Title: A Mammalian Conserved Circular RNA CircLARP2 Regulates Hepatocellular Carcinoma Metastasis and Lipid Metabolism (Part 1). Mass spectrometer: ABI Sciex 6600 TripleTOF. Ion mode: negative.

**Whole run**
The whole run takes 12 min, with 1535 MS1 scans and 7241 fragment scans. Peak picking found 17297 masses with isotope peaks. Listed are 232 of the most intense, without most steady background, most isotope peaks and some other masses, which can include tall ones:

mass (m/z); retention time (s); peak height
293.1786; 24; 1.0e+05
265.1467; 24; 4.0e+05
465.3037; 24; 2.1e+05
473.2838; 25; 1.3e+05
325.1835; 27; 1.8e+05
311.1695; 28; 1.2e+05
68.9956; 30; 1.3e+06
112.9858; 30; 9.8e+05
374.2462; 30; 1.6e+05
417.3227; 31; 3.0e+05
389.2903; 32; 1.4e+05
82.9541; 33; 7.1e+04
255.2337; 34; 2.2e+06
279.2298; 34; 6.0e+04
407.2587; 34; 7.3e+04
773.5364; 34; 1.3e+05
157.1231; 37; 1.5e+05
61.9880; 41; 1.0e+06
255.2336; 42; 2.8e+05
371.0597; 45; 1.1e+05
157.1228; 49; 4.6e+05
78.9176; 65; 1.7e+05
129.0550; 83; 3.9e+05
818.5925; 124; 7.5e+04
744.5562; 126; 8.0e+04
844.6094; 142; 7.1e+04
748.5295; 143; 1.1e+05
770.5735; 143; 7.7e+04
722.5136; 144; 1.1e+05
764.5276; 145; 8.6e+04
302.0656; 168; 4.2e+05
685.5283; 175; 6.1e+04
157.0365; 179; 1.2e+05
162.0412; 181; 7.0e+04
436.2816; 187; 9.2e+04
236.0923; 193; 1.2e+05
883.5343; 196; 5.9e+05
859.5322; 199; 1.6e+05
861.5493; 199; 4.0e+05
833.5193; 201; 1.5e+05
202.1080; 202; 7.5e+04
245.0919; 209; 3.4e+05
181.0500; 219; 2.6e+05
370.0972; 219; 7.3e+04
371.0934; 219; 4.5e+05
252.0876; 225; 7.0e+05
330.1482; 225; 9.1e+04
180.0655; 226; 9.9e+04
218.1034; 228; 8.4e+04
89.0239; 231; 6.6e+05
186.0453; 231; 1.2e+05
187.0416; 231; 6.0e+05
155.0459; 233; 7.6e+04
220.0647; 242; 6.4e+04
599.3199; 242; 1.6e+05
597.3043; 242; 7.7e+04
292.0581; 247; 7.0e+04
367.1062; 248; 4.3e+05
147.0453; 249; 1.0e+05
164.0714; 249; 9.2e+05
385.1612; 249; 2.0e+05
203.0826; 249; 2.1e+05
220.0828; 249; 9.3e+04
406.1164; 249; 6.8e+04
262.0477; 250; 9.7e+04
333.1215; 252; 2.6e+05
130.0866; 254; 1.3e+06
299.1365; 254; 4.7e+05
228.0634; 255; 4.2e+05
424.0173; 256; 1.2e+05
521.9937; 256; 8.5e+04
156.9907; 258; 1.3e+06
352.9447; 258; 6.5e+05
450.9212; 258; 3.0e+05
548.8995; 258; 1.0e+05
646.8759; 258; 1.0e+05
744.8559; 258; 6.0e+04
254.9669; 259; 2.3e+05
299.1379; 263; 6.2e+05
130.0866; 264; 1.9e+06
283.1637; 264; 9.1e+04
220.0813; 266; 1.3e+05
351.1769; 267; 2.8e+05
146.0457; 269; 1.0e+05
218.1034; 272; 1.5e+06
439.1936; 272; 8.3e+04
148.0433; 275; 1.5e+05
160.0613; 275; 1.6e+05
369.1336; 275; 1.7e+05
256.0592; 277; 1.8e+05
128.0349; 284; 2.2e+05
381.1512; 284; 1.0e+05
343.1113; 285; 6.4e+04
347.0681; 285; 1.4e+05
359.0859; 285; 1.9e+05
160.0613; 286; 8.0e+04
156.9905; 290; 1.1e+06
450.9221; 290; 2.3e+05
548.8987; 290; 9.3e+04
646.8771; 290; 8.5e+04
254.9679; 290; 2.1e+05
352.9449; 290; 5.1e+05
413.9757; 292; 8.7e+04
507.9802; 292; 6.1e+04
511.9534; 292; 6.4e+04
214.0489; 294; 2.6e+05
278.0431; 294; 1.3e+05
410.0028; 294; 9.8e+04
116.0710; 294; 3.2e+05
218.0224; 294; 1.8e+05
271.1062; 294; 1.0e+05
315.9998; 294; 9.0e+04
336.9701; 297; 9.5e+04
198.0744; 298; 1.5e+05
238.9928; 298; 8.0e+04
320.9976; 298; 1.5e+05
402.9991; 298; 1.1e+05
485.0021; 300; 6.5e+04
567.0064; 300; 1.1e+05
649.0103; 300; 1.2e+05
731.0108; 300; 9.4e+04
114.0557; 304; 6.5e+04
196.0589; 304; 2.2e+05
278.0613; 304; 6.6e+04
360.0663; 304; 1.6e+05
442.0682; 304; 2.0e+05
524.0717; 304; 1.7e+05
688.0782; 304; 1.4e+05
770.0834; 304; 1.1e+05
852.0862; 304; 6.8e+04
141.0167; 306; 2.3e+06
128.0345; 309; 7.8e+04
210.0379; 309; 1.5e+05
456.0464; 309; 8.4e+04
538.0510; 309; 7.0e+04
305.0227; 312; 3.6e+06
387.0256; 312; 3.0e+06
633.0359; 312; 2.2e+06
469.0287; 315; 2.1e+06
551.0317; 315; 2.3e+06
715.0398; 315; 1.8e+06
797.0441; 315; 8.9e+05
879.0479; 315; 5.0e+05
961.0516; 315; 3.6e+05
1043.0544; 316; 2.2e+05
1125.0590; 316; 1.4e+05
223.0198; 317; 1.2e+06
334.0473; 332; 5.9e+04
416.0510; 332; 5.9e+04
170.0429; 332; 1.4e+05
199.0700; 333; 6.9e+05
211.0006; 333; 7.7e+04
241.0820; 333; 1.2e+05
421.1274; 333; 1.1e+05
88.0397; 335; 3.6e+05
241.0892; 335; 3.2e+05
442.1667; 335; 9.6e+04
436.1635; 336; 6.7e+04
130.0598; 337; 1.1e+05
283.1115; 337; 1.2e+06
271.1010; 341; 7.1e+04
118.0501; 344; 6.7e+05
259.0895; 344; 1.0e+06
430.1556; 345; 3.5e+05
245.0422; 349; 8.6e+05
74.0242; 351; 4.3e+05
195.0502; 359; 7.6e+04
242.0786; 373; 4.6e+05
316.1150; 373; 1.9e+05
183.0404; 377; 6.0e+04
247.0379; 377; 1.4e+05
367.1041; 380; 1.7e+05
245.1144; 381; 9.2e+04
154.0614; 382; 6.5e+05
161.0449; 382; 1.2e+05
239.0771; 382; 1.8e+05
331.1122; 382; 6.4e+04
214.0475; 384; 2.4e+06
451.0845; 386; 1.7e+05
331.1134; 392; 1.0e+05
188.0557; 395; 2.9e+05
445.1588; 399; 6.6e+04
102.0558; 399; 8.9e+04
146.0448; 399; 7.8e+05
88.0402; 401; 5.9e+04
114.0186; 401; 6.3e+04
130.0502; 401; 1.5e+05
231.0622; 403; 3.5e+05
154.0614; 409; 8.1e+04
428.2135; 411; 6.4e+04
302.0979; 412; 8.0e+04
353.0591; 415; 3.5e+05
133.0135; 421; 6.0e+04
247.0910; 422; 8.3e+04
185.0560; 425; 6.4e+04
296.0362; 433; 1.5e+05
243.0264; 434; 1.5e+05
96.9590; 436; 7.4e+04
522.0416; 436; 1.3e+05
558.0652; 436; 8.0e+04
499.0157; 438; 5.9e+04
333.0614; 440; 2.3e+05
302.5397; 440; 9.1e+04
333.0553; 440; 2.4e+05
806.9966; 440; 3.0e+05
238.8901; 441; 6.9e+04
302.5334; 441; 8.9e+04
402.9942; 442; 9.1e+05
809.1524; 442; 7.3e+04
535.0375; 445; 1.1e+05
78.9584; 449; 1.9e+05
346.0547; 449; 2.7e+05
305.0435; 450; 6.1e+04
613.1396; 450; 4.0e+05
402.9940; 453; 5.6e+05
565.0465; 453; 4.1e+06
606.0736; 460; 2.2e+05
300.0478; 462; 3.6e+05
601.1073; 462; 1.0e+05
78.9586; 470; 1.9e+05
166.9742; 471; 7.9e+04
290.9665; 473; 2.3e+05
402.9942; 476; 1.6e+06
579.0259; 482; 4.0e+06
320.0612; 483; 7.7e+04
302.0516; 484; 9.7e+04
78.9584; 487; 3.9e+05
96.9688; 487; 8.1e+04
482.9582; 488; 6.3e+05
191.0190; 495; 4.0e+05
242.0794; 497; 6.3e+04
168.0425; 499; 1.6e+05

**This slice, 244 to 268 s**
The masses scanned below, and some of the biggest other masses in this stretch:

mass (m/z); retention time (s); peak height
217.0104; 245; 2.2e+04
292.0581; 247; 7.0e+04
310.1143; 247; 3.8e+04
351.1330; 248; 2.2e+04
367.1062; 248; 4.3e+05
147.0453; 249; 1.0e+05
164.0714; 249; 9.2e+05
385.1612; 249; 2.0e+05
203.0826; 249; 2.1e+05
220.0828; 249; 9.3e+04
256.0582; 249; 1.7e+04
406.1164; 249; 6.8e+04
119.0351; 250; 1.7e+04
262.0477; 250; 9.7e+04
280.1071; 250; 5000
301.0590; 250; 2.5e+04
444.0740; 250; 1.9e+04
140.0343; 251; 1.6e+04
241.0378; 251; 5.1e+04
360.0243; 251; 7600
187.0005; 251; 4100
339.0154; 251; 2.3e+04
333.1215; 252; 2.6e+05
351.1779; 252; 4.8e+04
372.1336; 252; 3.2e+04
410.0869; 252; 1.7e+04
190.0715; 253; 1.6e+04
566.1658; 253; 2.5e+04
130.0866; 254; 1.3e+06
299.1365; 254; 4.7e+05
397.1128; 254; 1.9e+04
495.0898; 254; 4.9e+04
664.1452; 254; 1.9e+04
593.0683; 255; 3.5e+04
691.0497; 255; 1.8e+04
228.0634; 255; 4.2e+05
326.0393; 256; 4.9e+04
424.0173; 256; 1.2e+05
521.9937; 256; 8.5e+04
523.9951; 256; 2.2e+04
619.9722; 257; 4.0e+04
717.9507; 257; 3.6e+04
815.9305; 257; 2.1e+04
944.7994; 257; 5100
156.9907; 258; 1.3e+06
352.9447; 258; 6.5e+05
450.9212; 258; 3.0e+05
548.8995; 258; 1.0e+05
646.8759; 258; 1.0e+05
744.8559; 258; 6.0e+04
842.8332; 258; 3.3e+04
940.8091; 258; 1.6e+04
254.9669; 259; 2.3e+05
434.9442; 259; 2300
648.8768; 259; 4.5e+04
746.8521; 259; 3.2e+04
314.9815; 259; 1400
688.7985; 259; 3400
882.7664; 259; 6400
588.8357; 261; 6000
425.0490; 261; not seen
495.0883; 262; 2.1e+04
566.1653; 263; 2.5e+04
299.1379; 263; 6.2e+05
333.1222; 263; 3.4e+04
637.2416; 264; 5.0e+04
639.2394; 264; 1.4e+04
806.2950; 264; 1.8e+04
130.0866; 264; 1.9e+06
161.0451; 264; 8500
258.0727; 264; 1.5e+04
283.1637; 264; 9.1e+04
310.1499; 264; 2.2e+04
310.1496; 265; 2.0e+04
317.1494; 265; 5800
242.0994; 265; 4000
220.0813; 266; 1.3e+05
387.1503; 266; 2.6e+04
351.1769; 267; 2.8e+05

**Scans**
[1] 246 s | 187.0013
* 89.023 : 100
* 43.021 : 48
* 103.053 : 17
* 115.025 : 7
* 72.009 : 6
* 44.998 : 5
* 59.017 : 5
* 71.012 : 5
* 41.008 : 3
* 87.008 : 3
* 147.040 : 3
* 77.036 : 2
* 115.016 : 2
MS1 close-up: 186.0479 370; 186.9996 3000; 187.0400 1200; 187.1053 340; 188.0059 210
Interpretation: Composition C8H4NaO4-; not identified further. Another ion of the same compound would help confirm this. Some main peaks are unassigned, so the spectrum may be mixed.

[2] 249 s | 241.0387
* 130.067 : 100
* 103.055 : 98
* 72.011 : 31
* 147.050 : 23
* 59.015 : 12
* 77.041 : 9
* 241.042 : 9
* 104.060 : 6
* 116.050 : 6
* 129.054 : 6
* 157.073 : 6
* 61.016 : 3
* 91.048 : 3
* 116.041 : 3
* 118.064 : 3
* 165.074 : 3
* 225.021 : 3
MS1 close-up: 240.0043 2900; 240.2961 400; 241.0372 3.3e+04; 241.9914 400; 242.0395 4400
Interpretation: Small ions: 130.067 C9H8N-, 116.050 C8H6N-, 77.041 C6H5-.

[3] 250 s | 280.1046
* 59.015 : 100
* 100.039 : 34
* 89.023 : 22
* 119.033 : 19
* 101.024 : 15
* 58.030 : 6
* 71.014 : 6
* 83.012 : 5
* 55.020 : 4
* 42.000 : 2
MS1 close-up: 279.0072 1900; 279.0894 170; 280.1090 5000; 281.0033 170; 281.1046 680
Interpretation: Tentative composition C10H18NO8-. Another ion of the same compound would help confirm this.

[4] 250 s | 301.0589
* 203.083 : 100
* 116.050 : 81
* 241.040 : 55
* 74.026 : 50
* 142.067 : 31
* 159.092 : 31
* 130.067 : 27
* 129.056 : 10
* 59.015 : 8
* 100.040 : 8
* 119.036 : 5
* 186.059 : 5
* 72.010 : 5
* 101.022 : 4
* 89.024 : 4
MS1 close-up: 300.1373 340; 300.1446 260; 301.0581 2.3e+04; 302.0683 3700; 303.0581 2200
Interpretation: Tentative formulas, best first: C11H14N2O6P- 0.56; C12H14ClN2O5- 0.09. Top candidate: [M-H]- of C11H15N2O6P. Under C11H14N2O6P-: assigned ions: 241.040 C9H10N2O4P-, 203.083 C11H11N2O2-, 159.092 C10H11N2-, 142.067 C10H8N-, 130.067 C9H8N-, 129.056 C6H9O3-, 116.050 C8H6N-, 100.040 C4H6NO2-, 74.026 C2H4NO2-, 72.010 C2H2NO2-. Losses from the precursor: H3PO4 to 203.083.

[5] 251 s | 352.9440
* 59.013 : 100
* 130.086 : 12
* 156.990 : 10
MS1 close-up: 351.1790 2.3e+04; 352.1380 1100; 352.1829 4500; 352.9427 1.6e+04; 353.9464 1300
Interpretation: Reads as salt cluster ion (C6H12O10PK2-). Estimated probability 0.95.

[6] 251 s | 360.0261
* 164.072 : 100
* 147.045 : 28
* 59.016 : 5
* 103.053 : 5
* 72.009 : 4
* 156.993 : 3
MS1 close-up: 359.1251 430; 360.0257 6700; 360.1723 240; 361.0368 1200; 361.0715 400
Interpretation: Tentative composition C17H15BrNO3-. Estimated probability 0.59.
Candidates for C17H16BrNO3 [M-H]-, with the chance of each:
- 11% 2-[[2-(3-bromophenyl)acetyl]amino]-3-phenylpropanoic acid, O=C(Cc1cccc(Br)c1)NC(Cc1ccccc1)C(=O)O
- 5% O=C(Cc1ccccc1Br)NC(Cc1ccccc1)C(=O)O (in silico)
- 3% 2-[[2-(4-bromophenyl)acetyl]amino]-3-phenylpropanoic acid, O=C(Cc1ccc(Br)cc1)NC(Cc1ccccc1)C(=O)O
- 81% none of these
Peak assignments:
- m/z 164.072 C9H10NO2-
- m/z 147.045 C9H7O2-
- m/z 72.009 C2H2NO2-

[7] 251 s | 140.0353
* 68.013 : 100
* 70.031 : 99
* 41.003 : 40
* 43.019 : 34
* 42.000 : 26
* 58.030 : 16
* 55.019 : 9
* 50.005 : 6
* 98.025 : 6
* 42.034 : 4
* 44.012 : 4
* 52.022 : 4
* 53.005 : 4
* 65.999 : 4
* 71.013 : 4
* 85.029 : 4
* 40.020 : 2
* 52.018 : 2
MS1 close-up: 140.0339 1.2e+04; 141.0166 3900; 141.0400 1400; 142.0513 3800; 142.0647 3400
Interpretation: Ion C6H6NO3-, likely [M-H]- of C6H7NO3; structure open. Estimated probability 0.93.
Peak assignments:
- m/z 98.025 C4H4NO2- (loss of C2H2O)
- m/z 85.029 C4H5O2- (loss of C2HNO)
- m/z 71.013 C3H3O2- (loss of C3H3NO)
- m/z 68.013 C3H2NO- (loss of C3H4O2)
- m/z 65.999 C3NO- (loss of C3H6O2)
- m/z 58.030 C2H4NO- (loss of C4H2O2)
- m/z 55.019 C3H3O- (loss of C3H3NO2)
- m/z 43.019 C2H3O- (loss of C4H3NO2)
- m/z 42.034 C2H4N- (loss of C4H2O3)
- m/z 41.003 C2HO- (loss of C4H5NO2)

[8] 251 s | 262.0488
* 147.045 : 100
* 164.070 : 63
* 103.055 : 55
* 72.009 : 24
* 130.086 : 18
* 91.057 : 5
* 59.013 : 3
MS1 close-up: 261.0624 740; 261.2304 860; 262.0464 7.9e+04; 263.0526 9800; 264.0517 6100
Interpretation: Tentative formulas, best first: C9H13NO6P- 0.85; C10H13ClNO5- 0.15. Top candidate: [M-H]- of C9H14NO6P. Under C9H13NO6P-: assigned product ions: 130.086 C6H12NO2-, 103.055 C8H7-, 72.009 C2H2NO2-.

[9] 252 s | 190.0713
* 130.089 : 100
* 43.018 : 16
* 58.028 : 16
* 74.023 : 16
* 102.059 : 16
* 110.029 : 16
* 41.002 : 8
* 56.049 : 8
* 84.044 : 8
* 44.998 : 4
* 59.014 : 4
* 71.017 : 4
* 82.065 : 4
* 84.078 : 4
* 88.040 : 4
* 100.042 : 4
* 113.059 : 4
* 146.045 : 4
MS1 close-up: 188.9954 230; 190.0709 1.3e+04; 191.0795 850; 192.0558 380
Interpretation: Composition C7H12NO5-; not identified further. This scan alone may not settle the call. Some main peaks are unassigned, so the spectrum may be mixed.

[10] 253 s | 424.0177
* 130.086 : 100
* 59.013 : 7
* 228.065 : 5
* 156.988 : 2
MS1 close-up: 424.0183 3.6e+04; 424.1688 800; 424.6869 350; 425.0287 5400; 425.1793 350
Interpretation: Tentative formulas, best first: C17H14NO8S2- 0.41. Small ions: 59.013 C2H3O2-.

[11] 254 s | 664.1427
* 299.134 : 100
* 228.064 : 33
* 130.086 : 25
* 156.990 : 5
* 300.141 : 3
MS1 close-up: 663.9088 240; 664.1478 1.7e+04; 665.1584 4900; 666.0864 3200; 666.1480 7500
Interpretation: Tentative formulas, best first: C29H31NO15P- 0.13.

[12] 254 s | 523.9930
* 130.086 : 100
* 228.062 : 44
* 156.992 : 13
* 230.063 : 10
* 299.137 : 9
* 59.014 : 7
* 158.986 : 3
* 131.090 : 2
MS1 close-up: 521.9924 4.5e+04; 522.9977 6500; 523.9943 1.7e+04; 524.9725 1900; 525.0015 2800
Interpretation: Tentative formulas, best first: C12H15NO20P- 0.48. Small ions: 59.014 C2H3O2-.

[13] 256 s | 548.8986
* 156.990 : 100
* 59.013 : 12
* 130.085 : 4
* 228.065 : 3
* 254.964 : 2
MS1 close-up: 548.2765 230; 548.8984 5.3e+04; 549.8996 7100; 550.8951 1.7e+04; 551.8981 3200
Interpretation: Reads as salt cluster ion (C6H8O14F6P2Na3-). Estimated probability 0.84.

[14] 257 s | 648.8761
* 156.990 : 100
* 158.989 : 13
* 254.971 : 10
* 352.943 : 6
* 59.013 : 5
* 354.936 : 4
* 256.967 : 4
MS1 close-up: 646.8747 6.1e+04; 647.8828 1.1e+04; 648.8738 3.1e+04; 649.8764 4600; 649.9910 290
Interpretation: Reads as salt cluster ion (C11H13O18Na6K2-). Estimated probability 0.74.

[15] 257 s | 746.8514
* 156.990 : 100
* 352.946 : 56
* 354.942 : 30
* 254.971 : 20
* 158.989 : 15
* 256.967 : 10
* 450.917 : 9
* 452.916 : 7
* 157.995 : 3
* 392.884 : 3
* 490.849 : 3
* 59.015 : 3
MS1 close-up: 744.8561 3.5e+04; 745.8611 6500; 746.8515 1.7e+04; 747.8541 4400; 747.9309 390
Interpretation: Reads as salt cluster ion (C11H16O22PNa6K2-). Estimated probability 0.61.

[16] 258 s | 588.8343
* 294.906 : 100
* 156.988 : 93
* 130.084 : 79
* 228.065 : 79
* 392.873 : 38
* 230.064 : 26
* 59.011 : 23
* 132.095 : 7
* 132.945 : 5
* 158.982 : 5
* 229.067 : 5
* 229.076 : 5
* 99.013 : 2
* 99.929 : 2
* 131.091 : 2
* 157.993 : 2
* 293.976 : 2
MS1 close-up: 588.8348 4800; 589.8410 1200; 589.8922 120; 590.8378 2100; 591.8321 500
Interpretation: Reads as salt cluster ion (C8H7O14ClF3Na4K2-). This scan alone may not settle the call. Estimated probability 0.70.

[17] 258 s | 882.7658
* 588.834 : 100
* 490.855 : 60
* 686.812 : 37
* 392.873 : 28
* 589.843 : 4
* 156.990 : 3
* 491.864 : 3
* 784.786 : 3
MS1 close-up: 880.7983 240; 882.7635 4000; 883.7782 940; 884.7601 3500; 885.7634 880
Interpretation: Reads as salt cluster ion (C12H12O24ClNa10K2-). Estimated probability 0.53.

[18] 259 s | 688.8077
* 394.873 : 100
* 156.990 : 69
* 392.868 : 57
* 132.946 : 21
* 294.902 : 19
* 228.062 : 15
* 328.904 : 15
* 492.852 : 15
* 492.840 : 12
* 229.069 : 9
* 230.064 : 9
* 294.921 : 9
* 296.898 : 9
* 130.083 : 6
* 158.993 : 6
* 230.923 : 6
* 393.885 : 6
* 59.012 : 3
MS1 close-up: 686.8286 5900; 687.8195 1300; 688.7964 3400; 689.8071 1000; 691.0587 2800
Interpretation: Reads as inorganic or metal-containing ion. This scan alone may not settle the call. Estimated probability 0.76.

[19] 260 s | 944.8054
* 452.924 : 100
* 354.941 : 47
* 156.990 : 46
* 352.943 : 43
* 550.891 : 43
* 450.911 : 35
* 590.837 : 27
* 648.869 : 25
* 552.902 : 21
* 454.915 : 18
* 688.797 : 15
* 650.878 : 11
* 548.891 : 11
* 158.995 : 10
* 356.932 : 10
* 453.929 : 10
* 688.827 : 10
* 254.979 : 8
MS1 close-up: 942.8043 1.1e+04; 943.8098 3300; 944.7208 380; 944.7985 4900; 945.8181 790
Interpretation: Reads as salt cluster ion (C11H18O29P2Na10K-). Estimated probability 0.68.

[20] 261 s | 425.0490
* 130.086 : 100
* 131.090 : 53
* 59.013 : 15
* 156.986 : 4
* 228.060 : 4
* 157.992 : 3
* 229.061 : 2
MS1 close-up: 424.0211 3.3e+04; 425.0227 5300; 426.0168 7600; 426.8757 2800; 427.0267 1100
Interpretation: Tentative formulas, best first: C17H17N2O7S2- 0.19. Small ions: 59.013 C2H3O2-.

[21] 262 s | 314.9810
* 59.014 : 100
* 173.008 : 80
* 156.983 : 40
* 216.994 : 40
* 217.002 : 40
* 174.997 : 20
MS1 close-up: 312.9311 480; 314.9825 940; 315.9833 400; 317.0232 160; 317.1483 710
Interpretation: Losses from the precursor: H3PO4 to 217.002. Small ions: 59.014 C2H3O2-.

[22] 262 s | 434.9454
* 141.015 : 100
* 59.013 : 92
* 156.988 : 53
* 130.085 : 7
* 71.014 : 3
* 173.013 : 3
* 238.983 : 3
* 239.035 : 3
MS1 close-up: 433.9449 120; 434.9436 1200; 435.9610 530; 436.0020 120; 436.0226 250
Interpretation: Reads as salt cluster ion (C8H15O12PNaK2-). Estimated probability 0.86.

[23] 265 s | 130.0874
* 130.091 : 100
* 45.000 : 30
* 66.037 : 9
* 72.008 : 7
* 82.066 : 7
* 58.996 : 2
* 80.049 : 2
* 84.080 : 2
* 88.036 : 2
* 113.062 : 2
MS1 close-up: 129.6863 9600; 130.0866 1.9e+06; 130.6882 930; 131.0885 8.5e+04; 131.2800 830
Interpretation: Small ions: 113.062 C6H9O2-, 82.066 C5H8N-.

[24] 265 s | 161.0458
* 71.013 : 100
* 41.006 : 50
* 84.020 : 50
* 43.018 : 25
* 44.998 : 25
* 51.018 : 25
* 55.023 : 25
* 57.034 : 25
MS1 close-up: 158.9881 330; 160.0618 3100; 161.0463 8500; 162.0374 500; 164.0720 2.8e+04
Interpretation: Composition C6H9O5-; not identified further. Estimated probability 0.99.
Candidates for C6H10O5 [M-H]-, with the chance of each:
- 9% 3,6-anhydro-galactose, OC1OC2COC(C1O)C2O
- 9% 1,6-anhydro-b-glucose, OC1C2COC(O2)C(O)C1O
- 3% Meglutol, CC(O)(CC(=O)O)CC(=O)O
- 79% none of these
Peak assignments:
- m/z 71.013 C3H3O2- (loss of C3H6O3)
- m/z 57.034 C3H5O-
- m/z 44.998 CHO2-
- m/z 43.018 C2H3O-

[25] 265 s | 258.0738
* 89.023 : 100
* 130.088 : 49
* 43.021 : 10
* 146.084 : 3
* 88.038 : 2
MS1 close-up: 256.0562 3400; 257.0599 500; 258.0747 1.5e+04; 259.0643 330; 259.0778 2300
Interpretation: Tentative formulas, best first: C9H12N3O6- 0.26.

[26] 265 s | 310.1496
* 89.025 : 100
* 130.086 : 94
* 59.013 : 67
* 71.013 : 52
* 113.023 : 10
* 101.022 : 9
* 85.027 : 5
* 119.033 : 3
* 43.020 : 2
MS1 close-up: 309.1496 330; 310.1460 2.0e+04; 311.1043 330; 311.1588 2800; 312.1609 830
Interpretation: Tentative composition C12H24NO8-. Estimated probability 0.83.
Peak assignments:
- m/z 130.086 C6H12NO2-
- m/z 113.023 C5H5O3-
- m/z 89.025 C3H5O3-
- m/z 71.013 C3H3O2-
- m/z 59.013 C2H3O2-

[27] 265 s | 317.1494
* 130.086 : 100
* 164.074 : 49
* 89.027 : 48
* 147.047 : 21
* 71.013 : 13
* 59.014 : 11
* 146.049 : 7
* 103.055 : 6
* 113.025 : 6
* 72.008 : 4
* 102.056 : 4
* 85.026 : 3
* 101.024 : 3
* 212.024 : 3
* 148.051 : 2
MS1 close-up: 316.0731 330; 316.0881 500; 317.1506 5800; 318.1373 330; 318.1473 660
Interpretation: Small ions: 113.025 C5H5O3-, 71.013 C3H3O2-, 59.014 C2H3O2-.

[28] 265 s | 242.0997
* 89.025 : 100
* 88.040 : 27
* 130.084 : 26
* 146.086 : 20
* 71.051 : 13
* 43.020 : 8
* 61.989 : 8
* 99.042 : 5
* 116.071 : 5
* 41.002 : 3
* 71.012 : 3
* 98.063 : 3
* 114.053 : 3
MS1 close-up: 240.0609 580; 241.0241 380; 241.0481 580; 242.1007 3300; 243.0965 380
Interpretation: Small ions: 116.071 C5H10NO2-, 88.040 C3H6NO2-, 71.051 C4H7O-.

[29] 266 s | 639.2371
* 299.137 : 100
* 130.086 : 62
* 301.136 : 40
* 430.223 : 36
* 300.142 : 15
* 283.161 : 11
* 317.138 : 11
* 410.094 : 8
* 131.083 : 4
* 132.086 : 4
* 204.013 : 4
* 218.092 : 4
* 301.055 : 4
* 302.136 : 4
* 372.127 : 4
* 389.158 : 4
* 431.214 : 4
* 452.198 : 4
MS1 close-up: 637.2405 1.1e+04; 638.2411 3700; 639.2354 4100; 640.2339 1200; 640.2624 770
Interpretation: Tentative formulas, best first: C24H39N4O16- 0.09.

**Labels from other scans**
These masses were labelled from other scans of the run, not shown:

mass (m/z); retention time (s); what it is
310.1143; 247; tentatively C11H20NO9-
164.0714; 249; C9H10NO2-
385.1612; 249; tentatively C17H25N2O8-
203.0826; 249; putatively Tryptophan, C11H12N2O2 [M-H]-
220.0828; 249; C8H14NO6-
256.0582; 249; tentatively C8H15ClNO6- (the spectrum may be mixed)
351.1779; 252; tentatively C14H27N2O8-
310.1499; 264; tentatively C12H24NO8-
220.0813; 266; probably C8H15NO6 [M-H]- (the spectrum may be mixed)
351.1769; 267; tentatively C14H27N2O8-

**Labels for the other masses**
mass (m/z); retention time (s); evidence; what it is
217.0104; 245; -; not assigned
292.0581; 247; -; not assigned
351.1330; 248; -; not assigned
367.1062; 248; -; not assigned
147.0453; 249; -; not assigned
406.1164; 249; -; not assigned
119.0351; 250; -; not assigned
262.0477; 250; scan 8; not assigned
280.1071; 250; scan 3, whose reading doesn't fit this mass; not assigned
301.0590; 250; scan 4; not assigned
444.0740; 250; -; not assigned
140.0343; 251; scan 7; probably C6H7NO3 [M-H]-
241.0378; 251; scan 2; not assigned
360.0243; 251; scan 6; tentatively C17H15BrNO3-
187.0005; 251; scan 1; probably C8H4NaO4- (the spectrum may be mixed)
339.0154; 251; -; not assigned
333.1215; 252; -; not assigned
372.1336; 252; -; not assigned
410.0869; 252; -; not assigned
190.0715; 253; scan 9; probably C7H12NO5- (the spectrum may be mixed)
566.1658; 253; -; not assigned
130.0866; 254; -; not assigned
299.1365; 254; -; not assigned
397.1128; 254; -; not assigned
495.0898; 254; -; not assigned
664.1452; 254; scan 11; not assigned
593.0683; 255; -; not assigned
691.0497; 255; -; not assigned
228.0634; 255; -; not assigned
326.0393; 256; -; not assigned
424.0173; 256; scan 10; not assigned
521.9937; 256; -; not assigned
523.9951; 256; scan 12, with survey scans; probably an isotope peak of 521.9937
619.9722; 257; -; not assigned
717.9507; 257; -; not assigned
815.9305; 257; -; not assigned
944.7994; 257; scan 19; probably a salt cluster ion
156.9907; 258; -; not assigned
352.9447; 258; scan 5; probably a salt cluster ion
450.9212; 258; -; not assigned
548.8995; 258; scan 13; probably a salt cluster ion
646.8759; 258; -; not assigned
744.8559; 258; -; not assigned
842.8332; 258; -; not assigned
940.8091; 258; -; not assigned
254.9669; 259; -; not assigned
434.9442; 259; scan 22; probably a salt cluster ion
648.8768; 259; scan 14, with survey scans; probably an isotope peak of 646.8759
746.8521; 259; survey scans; probably an isotope peak of 744.8559
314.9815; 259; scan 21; not assigned
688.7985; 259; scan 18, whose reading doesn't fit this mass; not assigned
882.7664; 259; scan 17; probably a salt cluster ion
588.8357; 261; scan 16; probably a salt cluster ion
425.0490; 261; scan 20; not assigned
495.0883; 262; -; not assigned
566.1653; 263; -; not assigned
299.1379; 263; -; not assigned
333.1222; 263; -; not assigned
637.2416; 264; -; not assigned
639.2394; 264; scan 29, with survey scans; probably an isotope peak of 637.2416
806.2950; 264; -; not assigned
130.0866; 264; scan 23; not assigned
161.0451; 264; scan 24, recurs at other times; C6H9O5- (perhaps background, or a peak's tail)
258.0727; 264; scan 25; not assigned
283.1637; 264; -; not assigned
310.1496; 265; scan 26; tentatively C12H24NO8-
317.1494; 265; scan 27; not assigned
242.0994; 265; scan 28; not assigned
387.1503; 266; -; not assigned